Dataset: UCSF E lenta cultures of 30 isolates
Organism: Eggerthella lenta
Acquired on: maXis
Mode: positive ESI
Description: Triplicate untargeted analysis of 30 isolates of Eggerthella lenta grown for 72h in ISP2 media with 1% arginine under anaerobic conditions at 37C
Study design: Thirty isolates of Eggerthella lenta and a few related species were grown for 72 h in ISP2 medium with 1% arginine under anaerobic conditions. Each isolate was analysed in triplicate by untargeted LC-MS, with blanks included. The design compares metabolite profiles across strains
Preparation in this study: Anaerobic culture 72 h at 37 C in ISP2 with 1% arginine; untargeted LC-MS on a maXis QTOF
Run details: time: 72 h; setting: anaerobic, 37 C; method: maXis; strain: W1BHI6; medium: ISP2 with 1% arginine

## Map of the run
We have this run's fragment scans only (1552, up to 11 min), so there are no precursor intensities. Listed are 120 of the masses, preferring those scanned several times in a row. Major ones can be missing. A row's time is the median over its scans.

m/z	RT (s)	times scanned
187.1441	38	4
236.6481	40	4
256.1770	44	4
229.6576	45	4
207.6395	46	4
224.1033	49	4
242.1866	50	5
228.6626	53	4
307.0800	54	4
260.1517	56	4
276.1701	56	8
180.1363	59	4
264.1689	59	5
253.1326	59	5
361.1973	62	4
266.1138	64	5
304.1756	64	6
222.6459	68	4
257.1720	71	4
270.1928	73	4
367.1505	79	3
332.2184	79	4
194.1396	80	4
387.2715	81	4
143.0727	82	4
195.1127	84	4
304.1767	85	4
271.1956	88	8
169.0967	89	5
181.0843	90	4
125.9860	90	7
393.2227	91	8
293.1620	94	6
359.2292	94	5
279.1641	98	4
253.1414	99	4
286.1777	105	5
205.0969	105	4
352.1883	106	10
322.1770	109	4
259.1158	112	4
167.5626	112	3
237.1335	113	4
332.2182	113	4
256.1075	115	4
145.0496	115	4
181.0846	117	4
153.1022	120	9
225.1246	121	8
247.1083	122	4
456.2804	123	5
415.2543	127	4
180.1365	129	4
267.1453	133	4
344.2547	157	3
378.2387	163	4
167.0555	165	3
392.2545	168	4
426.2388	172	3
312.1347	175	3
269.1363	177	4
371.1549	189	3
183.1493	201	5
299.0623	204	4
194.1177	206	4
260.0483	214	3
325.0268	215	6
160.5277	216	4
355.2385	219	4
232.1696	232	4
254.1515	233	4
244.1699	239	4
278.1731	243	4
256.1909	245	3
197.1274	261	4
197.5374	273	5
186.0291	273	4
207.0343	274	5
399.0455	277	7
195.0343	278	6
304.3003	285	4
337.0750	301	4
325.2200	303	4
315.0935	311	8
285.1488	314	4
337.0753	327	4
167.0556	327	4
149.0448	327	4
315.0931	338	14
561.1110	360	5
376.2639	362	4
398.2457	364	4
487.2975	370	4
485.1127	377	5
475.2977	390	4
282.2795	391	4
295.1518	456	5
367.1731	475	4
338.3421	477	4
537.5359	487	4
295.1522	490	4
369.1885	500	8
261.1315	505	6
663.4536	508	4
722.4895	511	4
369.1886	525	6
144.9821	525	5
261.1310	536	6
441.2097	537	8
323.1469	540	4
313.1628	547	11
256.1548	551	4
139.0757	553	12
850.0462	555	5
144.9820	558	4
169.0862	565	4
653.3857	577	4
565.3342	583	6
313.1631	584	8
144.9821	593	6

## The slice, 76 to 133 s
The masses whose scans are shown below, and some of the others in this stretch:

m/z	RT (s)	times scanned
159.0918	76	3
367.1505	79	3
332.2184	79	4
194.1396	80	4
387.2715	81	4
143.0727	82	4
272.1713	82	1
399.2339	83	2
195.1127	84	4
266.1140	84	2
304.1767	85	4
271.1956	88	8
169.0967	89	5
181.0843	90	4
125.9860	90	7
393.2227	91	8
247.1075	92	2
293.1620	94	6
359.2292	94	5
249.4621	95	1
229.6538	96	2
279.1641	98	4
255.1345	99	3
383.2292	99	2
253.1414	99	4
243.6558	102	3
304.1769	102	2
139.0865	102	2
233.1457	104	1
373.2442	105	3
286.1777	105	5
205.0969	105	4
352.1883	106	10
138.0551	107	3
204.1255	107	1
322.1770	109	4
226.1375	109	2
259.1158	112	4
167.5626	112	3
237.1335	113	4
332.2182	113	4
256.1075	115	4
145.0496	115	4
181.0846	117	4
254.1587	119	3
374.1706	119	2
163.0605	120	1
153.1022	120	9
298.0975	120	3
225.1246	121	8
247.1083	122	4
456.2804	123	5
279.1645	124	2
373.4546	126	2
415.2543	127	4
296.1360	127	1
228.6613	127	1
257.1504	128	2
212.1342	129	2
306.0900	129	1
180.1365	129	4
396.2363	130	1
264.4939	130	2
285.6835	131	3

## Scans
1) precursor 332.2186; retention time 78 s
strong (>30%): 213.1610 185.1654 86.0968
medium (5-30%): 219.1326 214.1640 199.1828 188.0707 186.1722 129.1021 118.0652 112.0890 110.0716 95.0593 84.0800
C15H30N3O5+; most likely C15H29N3O5 as [M+H]+. No structure assigned.
Peak formulas, by exact mass: 213.1610: C11H21N2O2+; 185.1654: C10H21N2O+; 129.1021: C6H13N2O+; 118.0652: C8H8N+; 110.0716: C5H8N3+; 86.0968: C5H12N+; 84.0800: C5H10N+

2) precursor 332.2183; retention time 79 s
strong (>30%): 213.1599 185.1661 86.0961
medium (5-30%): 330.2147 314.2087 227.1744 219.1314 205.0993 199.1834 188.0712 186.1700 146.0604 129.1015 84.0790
C15H30N3O5+; most likely C15H29N3O5 as [M+H]+. No structure assigned. Likely class: Polypeptides.
Peak formulas, by exact mass: 314.2087: C15H28N3O4+ (loss of H2O); 227.1744: C12H23N2O2+; 213.1599: C11H21N2O2+; 185.1661: C10H21N2O+; 146.0604: C9H8NO+; 129.1015: C6H13N2O+; 86.0961: C5H12N+
Candidates for C15H29N3O5 [M+H]+, with the chance of each: Ile-Val-Thr, CCC(C)C(N)C(=O)NC(C(=O)NC(C(=O)O)C(C)O)C(C)C (0.26); Leu-Val-Thr, CC(C)CC(N)C(=O)NC(C(=O)NC(C(=O)O)C(C)O)C(C)C (0.21); none of these (0.53)

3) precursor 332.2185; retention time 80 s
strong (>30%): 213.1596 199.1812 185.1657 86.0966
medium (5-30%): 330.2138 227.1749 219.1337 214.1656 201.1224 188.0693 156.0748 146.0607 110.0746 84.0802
C15H30N3O5+; most likely C15H29N3O5 as [M+H]+. No structure assigned. Likely class: Polypeptides.
Peak formulas, by exact mass: 227.1749: C12H23N2O2+; 219.1337: C9H19N2O4+; 213.1596: C11H21N2O2+; 199.1812: C11H23N2O+; 185.1657: C10H21N2O+; 146.0607: C9H8NO+; 86.0966: C5H12N+; 84.0802: C5H10N+
Candidates for C15H29N3O5 [M+H]+, with the chance of each: Ile-Val-Thr, CCC(C)C(N)C(=O)NC(C(=O)NC(C(=O)O)C(C)O)C(C)C (0.26); Leu-Val-Thr, CC(C)CC(N)C(=O)NC(C(=O)NC(C(=O)O)C(C)O)C(C)C (0.21); none of these (0.53)

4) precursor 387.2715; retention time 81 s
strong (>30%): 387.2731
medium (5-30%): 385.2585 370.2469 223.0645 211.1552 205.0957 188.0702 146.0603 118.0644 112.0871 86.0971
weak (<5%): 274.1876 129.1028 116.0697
C17H35N6O4+; most likely C17H34N6O4 as [M+H]+. No structure assigned. Likely class: Polypeptides.
Peak formulas, by exact mass: 387.2731: precursor; 370.2469: C17H32N5O4+ (loss of NH3); 274.1876: C11H24N5O3+; 211.1552: C10H19N4O+; 205.0957: C9H11N5O+•; 188.0702: C11H10NO2+; 146.0603: C9H8NO+; 129.1028: C6H13N2O+; 118.0644: C8H8N+; 112.0871: C5H10N3+; 86.0971: C5H12N+

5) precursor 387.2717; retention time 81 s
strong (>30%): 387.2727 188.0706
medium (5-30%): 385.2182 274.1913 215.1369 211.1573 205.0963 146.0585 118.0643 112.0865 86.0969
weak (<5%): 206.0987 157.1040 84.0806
C17H35N6O4+; most likely C17H34N6O4 as [M+H]+. No structure assigned. Likely class: Polypeptides.
Peak formulas, by exact mass: 387.2727: precursor; 274.1913: C16H24N3O+; 188.0706: C11H10NO2+; 118.0643: C8H8N+; 112.0865: C5H10N3+; 86.0969: C5H12N+; 84.0806: C5H10N+

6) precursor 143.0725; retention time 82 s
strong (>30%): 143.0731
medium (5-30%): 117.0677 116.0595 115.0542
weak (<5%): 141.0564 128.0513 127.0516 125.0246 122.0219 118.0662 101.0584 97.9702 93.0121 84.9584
Small ions: 115.0542 C9H7+.

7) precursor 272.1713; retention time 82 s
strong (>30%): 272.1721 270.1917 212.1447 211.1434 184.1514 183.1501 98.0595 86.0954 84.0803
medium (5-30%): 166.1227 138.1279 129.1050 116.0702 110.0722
Small ions: 84.0803 C5H10N+.

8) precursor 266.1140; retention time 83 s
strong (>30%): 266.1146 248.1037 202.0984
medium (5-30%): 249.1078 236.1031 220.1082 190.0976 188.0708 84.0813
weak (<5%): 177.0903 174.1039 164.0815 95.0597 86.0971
C12H16N3O4+; most likely C12H15N3O4 as [M+H]+. No structure assigned.
Peak formulas, by exact mass: 266.1146: precursor; 248.1037: C12H14N3O3+ (loss of H2O); 236.1031: C11H14N3O3+ (loss of CH2O); 220.1082: C11H14N3O2+ (loss of CH2O2); 202.0984: C11H12N3O+ (loss of CH2O2 + H2O); 190.0976: C10H12N3O+ (loss of C2H4O3); 188.0708: C11H10NO2+ (loss of CH6N2O2); 174.1039: C10H12N3+ (loss of C2H4O4); 164.0815: C8H10N3O+; 95.0597: C5H7N2+; 86.0971: C5H12N+; 84.0813: C5H10N+

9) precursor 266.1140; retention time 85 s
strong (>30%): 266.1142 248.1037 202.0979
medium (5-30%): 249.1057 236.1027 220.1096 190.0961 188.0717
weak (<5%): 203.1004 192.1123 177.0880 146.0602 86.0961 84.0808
C12H16N3O4+; most likely C12H15N3O4 as [M+H]+. No structure assigned.
Peak formulas, by exact mass: 266.1142: precursor; 248.1037: C12H14N3O3+ (loss of H2O); 236.1027: C11H14N3O3+ (loss of CH2O); 220.1096: C11H14N3O2+ (loss of CH2O2); 202.0979: C11H12N3O+ (loss of CH2O2 + H2O); 192.1123: C10H14N3O+ (loss of C2H2O3); 188.0717: C11H10NO2+ (loss of CH6N2O2); 177.0880: C6H13N2O4+ (loss of C6H3N); 146.0602: C9H8NO+; 86.0961: C5H12N+; 84.0808: C5H10N+

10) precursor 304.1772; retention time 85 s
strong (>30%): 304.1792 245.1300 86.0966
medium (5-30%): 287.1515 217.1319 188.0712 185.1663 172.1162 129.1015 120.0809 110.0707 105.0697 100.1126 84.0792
Tentative composition C15H22N5O2+.
Peak formulas, by exact mass: 304.1792: precursor; 287.1515: C15H19N4O2+ (loss of NH3); 245.1300: C14H17N2O2+ (loss of CH5N3); 217.1319: C11H15N5+•; 188.0712: C11H10NO2+; 120.0809: C8H10N+; 110.0707: C5H8N3+; 105.0697: C8H9+; 100.1126: C6H14N+; 86.0966: C5H12N+
Candidates for C15H21N5O2 [M+H]+, with the chance of each: N=C(N)NCCCC1NC(=O)C(Cc2ccccc2)NC1=O (0.44); none of these (0.56)

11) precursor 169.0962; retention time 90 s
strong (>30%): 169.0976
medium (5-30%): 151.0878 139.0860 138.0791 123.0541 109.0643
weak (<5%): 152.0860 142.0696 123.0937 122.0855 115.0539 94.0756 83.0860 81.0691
Mass differences fit CH2O to 139.0860, C2H6O to 123.0541. Small ions: 83.0860 C6H11+.

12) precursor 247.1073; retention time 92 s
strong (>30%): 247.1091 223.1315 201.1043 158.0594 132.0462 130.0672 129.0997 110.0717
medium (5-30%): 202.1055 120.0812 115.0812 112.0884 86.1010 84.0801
The ion is C13H15N2O3+. A better scan would help confirm this.

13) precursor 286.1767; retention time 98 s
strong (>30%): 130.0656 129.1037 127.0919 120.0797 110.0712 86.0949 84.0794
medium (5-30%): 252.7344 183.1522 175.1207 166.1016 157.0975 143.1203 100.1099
Tentative composition C13H24N3O4+. A better scan would help confirm this.

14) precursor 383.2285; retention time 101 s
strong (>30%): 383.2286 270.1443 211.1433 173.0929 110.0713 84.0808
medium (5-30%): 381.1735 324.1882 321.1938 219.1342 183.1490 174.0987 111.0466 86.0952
Tentative composition C18H31N4O5+. A better scan would help confirm this.
Peak formulas, by exact mass: 383.2286: precursor; 321.1938: C16H25N4O3+ (loss of C2H6O2); 270.1443: C12H20N3O4+; 219.1342: C9H19N2O4+; 211.1433: C11H19N2O2+; 183.1490: C10H19N2O+; 173.0929: C7H13N2O3+; 110.0713: C5H8N3+; 84.0808: C5H10N+

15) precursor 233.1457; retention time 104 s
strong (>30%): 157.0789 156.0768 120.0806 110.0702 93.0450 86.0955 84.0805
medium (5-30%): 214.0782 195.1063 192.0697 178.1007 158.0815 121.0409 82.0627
Not annotated.

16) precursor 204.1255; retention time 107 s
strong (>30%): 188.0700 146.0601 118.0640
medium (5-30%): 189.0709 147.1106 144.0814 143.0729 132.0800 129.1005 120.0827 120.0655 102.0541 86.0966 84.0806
Small ions: 144.0814 C10H10N+, 86.0966 C5H12N+, 84.0806 C5H10N+.

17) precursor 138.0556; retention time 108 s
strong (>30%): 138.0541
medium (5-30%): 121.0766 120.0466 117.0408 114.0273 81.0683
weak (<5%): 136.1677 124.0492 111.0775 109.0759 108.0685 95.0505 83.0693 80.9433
The ion is C7H8NO2+. A better scan would help confirm this.

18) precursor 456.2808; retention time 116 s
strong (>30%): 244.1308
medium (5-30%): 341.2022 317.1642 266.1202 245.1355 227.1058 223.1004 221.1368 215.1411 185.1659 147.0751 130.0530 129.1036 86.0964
C21H38N5O6+; most likely C21H37N5O6 as [M+H]+. No structure assigned.
Peak formulas, by exact mass: 185.1659: C10H21N2O+; 86.0964: C5H12N+

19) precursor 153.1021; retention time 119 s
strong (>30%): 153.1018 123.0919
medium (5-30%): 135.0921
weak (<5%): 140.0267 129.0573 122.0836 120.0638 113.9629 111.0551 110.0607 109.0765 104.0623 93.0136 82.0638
C8H13N2O+; most likely C8H12N2O as [M+H]+. No structure assigned.
Peak formulas, by exact mass: 153.1018: precursor; 135.0921: C8H11N2+ (loss of H2O); 123.0919: C7H11N2+ (loss of CH2O); 122.0836: C7H10N2+•; 111.0551: C5H7N2O+ (loss of C3H6); 110.0607: C6H8NO+ (loss of C2H5N); 109.0765: C6H9N2+ (loss of C2H4O)

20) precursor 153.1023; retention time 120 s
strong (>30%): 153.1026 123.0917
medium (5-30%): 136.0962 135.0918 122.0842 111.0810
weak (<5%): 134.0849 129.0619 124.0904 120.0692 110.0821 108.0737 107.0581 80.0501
The ion is C8H13N2O+.
Peak formulas, by exact mass: 153.1026: precursor; 135.0918: C8H11N2+ (loss of H2O); 123.0917: C7H11N2+ (loss of CH2O); 122.0842: C7H10N2+•; 120.0692: C7H8N2+•; 111.0810: C7H11O+ (loss of CH2N2); 80.0501: C5H6N+ (loss of C3H7NO)

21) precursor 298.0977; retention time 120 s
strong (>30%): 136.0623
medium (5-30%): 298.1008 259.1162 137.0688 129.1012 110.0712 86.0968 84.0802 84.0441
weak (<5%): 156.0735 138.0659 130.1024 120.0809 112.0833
C11H16N5O3S+; most likely C11H15N5O3S as [M+H]+. No structure assigned.
Peak formulas, by exact mass: 298.1008: precursor; 136.0623: C5H6N5+; 120.0809: C8H10N+; 110.0712: C5H8N3+; 86.0968: C5H12N+; 84.0802: C5H10N+; 84.0441: C4H6NO+
Candidates for C11H15N5O3S [M+H]+, with the chance of each: 5'-methylthioadenosine, CSCC1OC(n2cnc3c(N)ncnc32)C(O)C1O (0.10); CSC1C(O)C(CO)OC1n1cnc2c(N)ncnc21 (0.08); CC1(n2cnc3c(N)ncnc32)OC(CO)C(O)C1S (0.04); 2-(6-aminopurin-9-yl)-5-(1-sulfanylethyl)oxolane-3,4-diol, CC(S)C1OC(n2cnc3c(N)ncnc32)C(O)C1O (0.03); none of these (0.75)

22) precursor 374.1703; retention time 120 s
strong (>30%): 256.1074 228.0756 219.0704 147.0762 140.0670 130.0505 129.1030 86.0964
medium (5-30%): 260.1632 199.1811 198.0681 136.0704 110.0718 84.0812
C17H25N3NaO5+; most likely C17H25N3O5 as [M+Na]+. No structure assigned. Another ion of the same compound would help confirm this.
Peak formulas, by exact mass: 260.1632: C14H23NNaO2+; 228.0756: C10H11N3NaO2+; 199.1811: C11H23N2O+; 198.0681: C13H10O2+•; 147.0762: C5H11N2O3+; 130.0505: C5H8NO3+; 129.1030: C6H13N2O+; 110.0718: C5H8N3+; 86.0964: C5H12N+; 84.0812: C5H10N+

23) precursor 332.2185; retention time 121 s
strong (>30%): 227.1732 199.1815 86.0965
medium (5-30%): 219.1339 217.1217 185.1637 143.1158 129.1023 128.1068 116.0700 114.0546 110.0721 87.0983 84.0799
C15H30N3O5+; most likely C15H29N3O5 as [M+H]+. No structure assigned.
Peak formulas, by exact mass: 219.1339: C9H19N2O4+; 217.1217: C14H17O2+; 199.1815: C11H23N2O+; 129.1023: C6H13N2O+; 128.1068: C7H14NO+; 116.0700: C5H10NO2+; 114.0546: C5H8NO2+; 110.0721: C5H8N3+; 86.0965: C5H12N+

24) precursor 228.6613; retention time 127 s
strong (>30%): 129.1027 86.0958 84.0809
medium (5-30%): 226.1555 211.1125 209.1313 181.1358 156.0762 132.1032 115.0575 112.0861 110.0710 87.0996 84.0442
Unassigned.

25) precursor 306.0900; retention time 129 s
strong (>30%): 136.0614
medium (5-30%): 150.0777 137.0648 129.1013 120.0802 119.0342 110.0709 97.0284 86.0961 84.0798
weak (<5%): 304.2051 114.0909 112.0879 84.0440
Small ions: 120.0802 C8H10N+, 110.0709 C5H8N3+, 86.0961 C5H12N+.

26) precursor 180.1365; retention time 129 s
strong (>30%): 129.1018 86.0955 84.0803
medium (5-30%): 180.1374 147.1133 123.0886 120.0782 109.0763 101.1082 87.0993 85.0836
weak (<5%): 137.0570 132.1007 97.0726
Small ions: 109.0763 C6H9N2+, 101.1082 C5H13N2+, 84.0803 C5H10N+.

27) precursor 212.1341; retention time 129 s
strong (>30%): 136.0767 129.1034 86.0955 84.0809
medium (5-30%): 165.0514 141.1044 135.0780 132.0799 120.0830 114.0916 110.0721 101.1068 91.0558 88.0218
No confident match or formula.

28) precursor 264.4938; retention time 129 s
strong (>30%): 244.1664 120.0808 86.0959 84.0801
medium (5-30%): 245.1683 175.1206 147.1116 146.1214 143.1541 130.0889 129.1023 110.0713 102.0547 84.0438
Unknown.

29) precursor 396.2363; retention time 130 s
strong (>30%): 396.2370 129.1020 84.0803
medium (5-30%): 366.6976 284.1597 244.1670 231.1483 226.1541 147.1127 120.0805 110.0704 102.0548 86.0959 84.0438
Small ions: 147.1127 C6H15N2O2+, 120.0805 C8H10N+, 102.0548 C4H8NO2+, 86.0959 C5H12N+, 84.0803 C5H10N+, 84.0438 C4H6NO+.

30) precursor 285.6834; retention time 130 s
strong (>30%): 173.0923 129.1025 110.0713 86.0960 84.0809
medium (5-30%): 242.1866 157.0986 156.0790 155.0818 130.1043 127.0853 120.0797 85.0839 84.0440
Small ions: 84.0809 C5H10N+, 84.0440 C4H6NO+.

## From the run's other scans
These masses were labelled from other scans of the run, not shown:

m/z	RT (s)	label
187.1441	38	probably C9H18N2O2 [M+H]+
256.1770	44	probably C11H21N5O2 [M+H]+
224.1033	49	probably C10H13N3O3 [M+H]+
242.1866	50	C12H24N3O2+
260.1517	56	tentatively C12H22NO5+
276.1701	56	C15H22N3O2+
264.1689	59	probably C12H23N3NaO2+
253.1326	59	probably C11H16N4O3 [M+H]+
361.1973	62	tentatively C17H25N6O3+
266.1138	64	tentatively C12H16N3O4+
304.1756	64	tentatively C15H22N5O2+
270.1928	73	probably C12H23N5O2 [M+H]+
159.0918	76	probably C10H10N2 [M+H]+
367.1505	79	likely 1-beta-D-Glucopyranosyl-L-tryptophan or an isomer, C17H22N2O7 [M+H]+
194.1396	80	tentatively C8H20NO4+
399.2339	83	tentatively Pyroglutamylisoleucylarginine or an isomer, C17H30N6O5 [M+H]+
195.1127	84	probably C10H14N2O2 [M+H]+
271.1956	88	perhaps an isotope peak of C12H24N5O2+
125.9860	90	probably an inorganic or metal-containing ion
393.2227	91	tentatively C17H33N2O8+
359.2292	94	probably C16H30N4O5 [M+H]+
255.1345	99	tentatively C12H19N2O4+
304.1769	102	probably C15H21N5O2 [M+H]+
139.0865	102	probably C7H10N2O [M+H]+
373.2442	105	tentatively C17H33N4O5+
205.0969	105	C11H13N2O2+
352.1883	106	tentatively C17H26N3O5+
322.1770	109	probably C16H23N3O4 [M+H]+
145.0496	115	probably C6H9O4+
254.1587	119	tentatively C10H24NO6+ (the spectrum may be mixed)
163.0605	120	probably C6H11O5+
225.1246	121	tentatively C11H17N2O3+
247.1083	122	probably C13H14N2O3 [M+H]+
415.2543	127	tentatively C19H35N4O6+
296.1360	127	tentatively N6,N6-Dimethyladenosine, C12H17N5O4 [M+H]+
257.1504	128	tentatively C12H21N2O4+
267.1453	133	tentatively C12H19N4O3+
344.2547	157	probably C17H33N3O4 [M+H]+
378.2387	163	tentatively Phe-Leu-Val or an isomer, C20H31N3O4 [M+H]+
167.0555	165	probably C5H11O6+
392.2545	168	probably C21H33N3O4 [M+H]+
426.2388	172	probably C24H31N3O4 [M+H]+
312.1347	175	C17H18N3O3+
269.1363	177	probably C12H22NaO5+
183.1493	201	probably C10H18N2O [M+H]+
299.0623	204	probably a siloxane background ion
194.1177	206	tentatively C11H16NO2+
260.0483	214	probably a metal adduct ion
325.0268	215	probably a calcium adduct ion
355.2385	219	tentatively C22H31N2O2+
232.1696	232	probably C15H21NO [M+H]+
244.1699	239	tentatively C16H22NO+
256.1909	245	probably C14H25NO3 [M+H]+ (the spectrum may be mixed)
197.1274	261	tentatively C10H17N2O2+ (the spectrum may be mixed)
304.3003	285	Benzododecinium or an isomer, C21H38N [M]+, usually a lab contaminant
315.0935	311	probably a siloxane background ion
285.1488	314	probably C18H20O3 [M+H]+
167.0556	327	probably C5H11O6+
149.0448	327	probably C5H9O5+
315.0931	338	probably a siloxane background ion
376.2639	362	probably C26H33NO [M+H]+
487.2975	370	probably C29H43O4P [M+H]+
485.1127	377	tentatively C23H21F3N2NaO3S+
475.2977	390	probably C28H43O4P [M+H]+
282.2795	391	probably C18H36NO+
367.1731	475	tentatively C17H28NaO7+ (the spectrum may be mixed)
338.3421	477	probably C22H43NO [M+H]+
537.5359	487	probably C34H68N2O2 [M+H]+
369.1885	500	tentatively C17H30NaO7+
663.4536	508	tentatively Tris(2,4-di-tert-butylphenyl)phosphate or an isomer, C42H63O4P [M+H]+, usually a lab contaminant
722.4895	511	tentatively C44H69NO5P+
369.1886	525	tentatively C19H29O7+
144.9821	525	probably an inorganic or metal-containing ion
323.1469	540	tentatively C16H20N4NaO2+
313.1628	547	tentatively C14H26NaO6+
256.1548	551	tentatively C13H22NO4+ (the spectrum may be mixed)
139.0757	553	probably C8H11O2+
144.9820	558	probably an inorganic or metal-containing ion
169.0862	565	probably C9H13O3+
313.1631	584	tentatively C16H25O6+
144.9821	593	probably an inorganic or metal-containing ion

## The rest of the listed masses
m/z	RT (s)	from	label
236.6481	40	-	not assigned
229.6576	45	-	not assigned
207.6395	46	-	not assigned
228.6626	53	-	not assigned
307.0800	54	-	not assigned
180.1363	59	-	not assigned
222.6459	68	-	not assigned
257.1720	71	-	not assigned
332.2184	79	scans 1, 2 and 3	probably C15H29N3O5 [M+H]+
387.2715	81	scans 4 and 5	probably C17H34N6O4 [M+H]+
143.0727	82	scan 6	not assigned
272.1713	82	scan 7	not assigned
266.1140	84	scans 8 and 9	probably C12H15N3O4 [M+H]+
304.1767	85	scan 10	tentatively C15H22N5O2+
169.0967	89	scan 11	not assigned
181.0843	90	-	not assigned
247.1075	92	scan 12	probably C13H15N2O3+
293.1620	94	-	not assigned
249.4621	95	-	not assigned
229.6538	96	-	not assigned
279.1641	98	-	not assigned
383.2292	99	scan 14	tentatively C18H31N4O5+
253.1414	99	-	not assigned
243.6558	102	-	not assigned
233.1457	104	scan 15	not assigned
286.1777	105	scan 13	tentatively C13H24N3O4+
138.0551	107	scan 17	probably C7H8NO2+
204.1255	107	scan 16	not assigned
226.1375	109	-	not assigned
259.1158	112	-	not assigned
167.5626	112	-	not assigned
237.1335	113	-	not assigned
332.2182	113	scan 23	probably C15H29N3O5 [M+H]+
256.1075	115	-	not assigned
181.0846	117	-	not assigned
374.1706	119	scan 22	probably C17H25N3O5 [M+Na]+
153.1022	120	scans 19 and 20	probably C8H12N2O [M+H]+
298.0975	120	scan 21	probably C11H15N5O3S [M+H]+
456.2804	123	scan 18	probably C21H37N5O6 [M+H]+
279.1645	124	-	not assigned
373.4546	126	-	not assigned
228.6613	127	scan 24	not assigned
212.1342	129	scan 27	not assigned
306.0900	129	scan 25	not assigned
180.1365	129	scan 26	not assigned
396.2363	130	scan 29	not assigned
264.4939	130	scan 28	not assigned
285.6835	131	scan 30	not assigned
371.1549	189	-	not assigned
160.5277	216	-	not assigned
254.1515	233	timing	probably [M+Na]+ of the molecule that gives 232.1696 (C15H21NO)
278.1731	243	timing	probably [M+Na]+ of the molecule that gives 256.1909 (C14H25NO3)
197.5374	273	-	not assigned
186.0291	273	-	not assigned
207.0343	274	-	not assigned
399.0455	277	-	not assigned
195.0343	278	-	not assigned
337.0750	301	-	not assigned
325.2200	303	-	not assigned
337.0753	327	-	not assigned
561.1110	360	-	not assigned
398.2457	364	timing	probably [M+Na]+ of the molecule that gives 376.2639 (C26H33NO)
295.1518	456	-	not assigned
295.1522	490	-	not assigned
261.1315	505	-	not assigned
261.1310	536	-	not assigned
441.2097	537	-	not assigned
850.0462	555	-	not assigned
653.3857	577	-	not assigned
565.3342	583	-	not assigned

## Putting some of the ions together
- At 232 s, 2 masses probably come from one molecule, C15H21NO: 232.1696 [M+H]+ and 254.1515 [M+Na]+.
- At 245 s, 2 masses probably come from one molecule, C14H25NO3: 256.1909 [M+H]+ and 278.1731 [M+Na]+.
- At 362 s, 2 masses probably come from one molecule, C26H33NO: 376.2639 [M+H]+ and 398.2457 [M+Na]+.